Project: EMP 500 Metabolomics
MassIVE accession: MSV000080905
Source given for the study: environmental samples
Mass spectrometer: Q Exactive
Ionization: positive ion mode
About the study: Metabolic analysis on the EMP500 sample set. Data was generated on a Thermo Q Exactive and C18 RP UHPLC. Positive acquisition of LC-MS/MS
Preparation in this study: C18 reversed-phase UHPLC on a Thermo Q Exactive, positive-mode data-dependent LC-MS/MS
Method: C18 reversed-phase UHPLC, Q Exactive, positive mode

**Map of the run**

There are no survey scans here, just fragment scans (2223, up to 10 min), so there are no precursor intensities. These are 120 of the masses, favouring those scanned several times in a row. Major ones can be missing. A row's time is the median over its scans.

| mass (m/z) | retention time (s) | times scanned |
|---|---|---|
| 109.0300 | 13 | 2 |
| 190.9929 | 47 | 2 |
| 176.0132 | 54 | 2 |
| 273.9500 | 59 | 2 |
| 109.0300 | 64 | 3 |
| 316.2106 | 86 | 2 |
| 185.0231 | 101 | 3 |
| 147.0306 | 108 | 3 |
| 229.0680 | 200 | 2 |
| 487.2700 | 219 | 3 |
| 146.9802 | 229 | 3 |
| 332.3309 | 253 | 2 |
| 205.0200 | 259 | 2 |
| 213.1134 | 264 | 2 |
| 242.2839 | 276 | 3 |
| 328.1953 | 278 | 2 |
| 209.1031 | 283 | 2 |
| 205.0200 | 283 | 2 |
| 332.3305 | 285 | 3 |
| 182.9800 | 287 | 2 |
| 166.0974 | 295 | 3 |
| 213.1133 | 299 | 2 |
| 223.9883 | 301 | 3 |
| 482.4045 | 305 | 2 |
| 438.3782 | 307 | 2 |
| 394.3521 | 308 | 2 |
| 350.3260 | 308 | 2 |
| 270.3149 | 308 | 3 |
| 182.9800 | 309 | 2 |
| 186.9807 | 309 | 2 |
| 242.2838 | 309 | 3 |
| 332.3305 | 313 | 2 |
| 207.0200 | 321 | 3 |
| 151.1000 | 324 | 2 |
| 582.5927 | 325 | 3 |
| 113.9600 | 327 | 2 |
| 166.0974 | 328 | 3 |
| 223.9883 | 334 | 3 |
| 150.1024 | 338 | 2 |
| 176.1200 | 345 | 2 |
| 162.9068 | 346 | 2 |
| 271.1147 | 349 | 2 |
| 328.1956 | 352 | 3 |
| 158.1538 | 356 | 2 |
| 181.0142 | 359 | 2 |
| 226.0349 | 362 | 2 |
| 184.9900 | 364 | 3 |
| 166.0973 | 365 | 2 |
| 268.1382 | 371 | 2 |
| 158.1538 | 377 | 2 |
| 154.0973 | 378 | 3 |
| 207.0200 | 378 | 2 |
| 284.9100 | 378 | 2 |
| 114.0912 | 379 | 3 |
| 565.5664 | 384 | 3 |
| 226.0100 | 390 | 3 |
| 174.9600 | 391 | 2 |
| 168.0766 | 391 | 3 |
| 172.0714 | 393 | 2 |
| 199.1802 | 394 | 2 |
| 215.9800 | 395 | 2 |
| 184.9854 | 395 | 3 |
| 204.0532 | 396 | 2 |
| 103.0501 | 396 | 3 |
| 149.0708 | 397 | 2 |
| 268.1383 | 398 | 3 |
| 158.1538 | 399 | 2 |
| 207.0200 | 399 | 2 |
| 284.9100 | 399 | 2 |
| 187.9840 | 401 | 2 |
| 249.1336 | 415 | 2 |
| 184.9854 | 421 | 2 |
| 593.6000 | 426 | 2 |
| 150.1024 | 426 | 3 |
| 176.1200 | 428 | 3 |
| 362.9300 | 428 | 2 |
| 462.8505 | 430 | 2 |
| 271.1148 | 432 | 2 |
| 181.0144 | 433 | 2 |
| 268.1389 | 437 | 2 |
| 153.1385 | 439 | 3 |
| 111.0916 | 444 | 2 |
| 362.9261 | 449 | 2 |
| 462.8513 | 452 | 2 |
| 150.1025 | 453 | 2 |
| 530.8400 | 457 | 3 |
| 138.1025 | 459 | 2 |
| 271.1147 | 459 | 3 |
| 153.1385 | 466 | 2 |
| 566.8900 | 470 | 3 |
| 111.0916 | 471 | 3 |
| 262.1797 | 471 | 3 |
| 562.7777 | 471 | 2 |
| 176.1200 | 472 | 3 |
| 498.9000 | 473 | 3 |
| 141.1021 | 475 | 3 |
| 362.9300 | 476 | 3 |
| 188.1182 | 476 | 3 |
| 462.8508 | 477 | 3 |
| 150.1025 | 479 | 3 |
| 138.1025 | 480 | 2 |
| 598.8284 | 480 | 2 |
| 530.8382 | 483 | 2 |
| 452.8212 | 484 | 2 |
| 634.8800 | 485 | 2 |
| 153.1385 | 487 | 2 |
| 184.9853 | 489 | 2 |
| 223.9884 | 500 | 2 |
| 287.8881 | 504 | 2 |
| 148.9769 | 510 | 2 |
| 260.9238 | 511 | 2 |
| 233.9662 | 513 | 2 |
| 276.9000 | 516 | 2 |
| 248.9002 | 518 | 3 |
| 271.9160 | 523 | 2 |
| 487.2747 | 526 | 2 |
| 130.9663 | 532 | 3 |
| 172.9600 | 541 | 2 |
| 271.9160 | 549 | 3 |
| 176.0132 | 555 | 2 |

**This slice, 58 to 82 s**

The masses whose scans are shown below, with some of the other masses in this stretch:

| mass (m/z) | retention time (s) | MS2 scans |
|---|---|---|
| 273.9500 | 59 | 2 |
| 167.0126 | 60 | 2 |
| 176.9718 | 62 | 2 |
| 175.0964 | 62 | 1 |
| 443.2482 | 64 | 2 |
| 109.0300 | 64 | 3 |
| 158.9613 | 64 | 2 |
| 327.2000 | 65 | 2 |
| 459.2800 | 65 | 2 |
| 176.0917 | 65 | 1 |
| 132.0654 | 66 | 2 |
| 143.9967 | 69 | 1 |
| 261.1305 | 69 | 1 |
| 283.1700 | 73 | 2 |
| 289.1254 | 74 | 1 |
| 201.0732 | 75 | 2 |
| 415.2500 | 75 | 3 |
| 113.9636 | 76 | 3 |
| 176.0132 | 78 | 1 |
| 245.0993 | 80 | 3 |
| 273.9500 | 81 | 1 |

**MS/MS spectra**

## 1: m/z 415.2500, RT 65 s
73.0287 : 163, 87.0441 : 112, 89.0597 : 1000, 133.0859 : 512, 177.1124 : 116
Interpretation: [M+H]+ of C18H38O10; best candidate, uncertain: Nonaethylene glycol, OCCOCCOCCOCCOCCOCCOCCOCCOCCO. This scan alone may not settle the call. Estimated probability 0.65.
Structure candidates for C18H38O10 [M+H]+, most likely first:
- Nonaethylene glycol, OCCOCCOCCOCCOCCOCCOCCOCCOCCO 65%
- none of these 35%
Fragment ions:
- 73.0287 C3H5O2+
- 87.0441 C4H7O2+
- 89.0597 C4H9O2+
- 133.0859 C6H13O3+
- 177.1124 C8H17O4+

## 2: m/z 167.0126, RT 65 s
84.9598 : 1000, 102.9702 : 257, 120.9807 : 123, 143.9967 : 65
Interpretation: Reads as inorganic or metal-containing ion. Estimated probability 0.80.

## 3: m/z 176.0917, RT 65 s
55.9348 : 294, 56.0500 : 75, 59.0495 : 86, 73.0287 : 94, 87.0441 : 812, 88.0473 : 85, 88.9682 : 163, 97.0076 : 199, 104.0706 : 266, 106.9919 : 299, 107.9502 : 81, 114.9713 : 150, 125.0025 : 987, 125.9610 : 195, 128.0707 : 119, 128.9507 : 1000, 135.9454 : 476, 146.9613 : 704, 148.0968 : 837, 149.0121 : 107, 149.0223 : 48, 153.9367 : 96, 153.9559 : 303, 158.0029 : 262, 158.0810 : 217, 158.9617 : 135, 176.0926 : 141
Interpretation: Best ion formula, uncertain: C7H14NO4+. Much of the strong signal is not assigned to this ion.

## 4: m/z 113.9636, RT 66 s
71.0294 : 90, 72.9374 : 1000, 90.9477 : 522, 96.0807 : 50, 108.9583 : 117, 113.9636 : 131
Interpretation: Likely iron adduct ion: FeC2H4NO+. Estimated probability 0.97.

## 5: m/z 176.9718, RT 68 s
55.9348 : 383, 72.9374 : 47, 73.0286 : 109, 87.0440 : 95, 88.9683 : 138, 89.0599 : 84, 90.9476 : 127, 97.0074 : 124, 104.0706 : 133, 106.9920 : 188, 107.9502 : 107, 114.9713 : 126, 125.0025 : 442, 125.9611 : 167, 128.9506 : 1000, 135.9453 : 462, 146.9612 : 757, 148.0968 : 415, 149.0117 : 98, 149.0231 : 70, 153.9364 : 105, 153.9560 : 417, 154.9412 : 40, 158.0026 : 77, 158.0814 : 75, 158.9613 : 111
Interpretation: Reads as inorganic or metal-containing ion. Estimated probability 0.80.

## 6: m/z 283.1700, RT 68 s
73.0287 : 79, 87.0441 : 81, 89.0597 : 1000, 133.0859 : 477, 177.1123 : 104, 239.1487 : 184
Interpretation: Fragments with one fitting formula: 89.0597 C4H9O2+, 87.0441 C4H7O2+, 73.0287 C3H5O2+.

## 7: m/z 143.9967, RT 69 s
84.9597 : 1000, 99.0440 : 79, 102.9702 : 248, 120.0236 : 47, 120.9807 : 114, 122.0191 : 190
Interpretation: Reads as inorganic or metal-containing ion. Estimated probability 0.80.

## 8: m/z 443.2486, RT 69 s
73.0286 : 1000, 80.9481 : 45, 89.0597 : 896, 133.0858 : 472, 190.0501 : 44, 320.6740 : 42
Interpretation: Likely formula C19H38O11 ([M+H]+, ion C19H39O11+). Estimated probability 0.76.
Structure candidates for C19H38O11 [M+H]+, most likely first:
- O=COCCOCCOCCOCCOCCOCCOCCOCCOCCO (in silico) 17%
- O=C(O)CCOCCOCCOCCOCCOCCOCCOCCOCCO 5%
- none of these 78%
Fragment ions:
- 73.0286 C3H5O2+
- 89.0597 C4H9O2+
- 133.0858 C6H13O3+

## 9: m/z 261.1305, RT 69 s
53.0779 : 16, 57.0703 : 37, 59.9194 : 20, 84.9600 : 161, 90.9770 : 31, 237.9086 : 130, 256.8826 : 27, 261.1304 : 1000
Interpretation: Composition C10H22NaO6+; not identified further. This ion alone may not settle the call.

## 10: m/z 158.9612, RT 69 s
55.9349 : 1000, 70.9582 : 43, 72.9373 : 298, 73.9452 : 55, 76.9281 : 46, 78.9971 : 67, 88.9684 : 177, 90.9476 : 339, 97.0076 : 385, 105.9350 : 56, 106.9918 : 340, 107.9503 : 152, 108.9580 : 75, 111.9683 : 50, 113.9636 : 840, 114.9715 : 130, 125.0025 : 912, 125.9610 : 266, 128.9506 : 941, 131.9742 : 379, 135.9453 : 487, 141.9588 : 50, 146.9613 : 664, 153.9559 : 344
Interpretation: Reads as inorganic or metal-containing ion. Estimated probability 0.80.

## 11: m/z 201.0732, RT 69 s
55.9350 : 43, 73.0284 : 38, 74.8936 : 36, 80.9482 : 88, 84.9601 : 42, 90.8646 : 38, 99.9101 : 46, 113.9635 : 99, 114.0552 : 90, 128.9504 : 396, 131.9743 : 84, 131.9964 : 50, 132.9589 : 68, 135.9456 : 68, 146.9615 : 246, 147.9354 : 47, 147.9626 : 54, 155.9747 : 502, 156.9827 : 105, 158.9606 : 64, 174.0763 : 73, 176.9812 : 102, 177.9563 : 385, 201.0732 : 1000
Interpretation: Reads as inorganic or metal-containing ion. Estimated probability 0.80.

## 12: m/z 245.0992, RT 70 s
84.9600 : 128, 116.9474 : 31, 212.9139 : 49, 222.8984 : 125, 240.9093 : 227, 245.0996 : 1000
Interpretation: Reads as inorganic or metal-containing ion. This scan alone may not settle the call. Estimated probability 0.78.

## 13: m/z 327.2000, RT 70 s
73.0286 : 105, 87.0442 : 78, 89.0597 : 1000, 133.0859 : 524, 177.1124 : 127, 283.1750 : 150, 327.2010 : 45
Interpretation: Likely heptaethylene glycol, OCCOCCOCCOCCOCCOCCOCCO (C14H30O8, [M+H]+). Estimated probability 0.74. Class: Organooxygen compounds.
Structure candidates for C14H30O8 [M+H]+, most likely first:
- heptaethylene glycol, OCCOCCOCCOCCOCCOCCOCCO 74%
- none of these 26%
Fragment ions:
- 73.0286 C3H5O2+
- 87.0442 C4H7O2+
- 89.0597 C4H9O2+ (*CCOCCO)
- 133.0859 C6H13O3+ (*CCOCCOCCO)
- 177.1124 C8H17O4+ (*CCOCCOCCOCCO)
- 283.1750 C12H27O7+ (loss of C2H4O)
- 327.2010 precursor

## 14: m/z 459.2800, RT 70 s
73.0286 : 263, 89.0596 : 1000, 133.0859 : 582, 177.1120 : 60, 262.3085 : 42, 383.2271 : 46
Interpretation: [M+H]+ of C20H42O11; best candidate, uncertain: decaethylene glycol, OCCOCCOCCOCCOCCOCCOCCOCCOCCOCCO. Estimated probability 0.65. Class: Organooxygen compounds.
Structure candidates for C20H42O11 [M+H]+, most likely first:
- decaethylene glycol, OCCOCCOCCOCCOCCOCCOCCOCCOCCOCCO 65%
- none of these 35%
Fragment ions:
- 73.0286 C3H5O2+
- 89.0596 C4H9O2+
- 133.0859 C6H13O3+
- 177.1120 C8H17O4+
- 383.2271 C17H35O9+ (loss of C3H8O2)

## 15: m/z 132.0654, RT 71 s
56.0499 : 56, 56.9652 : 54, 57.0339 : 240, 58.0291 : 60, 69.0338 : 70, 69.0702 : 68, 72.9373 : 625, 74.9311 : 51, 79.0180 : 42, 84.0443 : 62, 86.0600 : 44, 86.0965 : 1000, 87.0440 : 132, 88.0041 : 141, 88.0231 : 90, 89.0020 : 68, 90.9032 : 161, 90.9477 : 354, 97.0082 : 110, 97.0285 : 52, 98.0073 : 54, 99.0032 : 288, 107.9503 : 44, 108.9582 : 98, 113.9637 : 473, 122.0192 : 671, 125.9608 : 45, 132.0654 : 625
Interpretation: Best ion formula, uncertain: C5H10NO3+. Much of the strong signal is not assigned to this ion.

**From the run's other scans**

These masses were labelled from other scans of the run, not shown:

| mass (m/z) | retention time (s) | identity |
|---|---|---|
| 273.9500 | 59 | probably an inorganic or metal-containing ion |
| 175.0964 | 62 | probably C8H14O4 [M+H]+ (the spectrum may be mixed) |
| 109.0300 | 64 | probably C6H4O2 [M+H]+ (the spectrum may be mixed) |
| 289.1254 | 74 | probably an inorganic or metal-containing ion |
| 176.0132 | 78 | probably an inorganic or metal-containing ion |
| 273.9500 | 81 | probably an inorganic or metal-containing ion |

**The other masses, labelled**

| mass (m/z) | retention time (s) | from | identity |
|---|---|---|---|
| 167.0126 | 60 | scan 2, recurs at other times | probably an inorganic or metal-containing ion (perhaps background, or a peak's tail) |
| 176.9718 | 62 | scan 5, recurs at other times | probably an inorganic or metal-containing ion (perhaps background, or a peak's tail) |
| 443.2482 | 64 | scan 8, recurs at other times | probably C19H38O11 [M+H]+ (perhaps background, or a peak's tail) |
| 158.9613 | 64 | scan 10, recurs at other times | probably an inorganic or metal-containing ion (perhaps background, or a peak's tail) |
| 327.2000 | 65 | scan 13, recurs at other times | likely heptaethylene glycol, C14H30O8 [M+H]+, usually a lab contaminant (perhaps background, or a peak's tail) |
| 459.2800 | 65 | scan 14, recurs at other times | tentatively decaethylene glycol, C20H42O11 [M+H]+, usually a lab contaminant (perhaps background, or a peak's tail) |
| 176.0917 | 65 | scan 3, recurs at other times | tentatively C7H14NO4+ (the spectrum may be mixed) (perhaps background, or a peak's tail) |
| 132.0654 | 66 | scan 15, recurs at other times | tentatively C5H10NO3+ (the spectrum may be mixed) (perhaps background, or a peak's tail) |
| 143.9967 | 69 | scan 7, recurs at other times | probably an inorganic or metal-containing ion (perhaps background, or a peak's tail) |
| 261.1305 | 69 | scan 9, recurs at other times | probably C10H22NaO6+ (perhaps background, or a peak's tail) |
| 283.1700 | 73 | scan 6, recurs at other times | unknown (perhaps background, or a peak's tail) |
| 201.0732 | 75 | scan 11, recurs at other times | probably an inorganic or metal-containing ion (perhaps background, or a peak's tail) |
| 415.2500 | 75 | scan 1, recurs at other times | tentatively Nonaethylene glycol, C18H38O10 [M+H]+, usually a lab contaminant (perhaps background, or a peak's tail) |
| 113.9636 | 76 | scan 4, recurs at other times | probably an iron adduct ion (perhaps background, or a peak's tail) |
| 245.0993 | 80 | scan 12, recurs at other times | probably an inorganic or metal-containing ion (perhaps background, or a peak's tail) |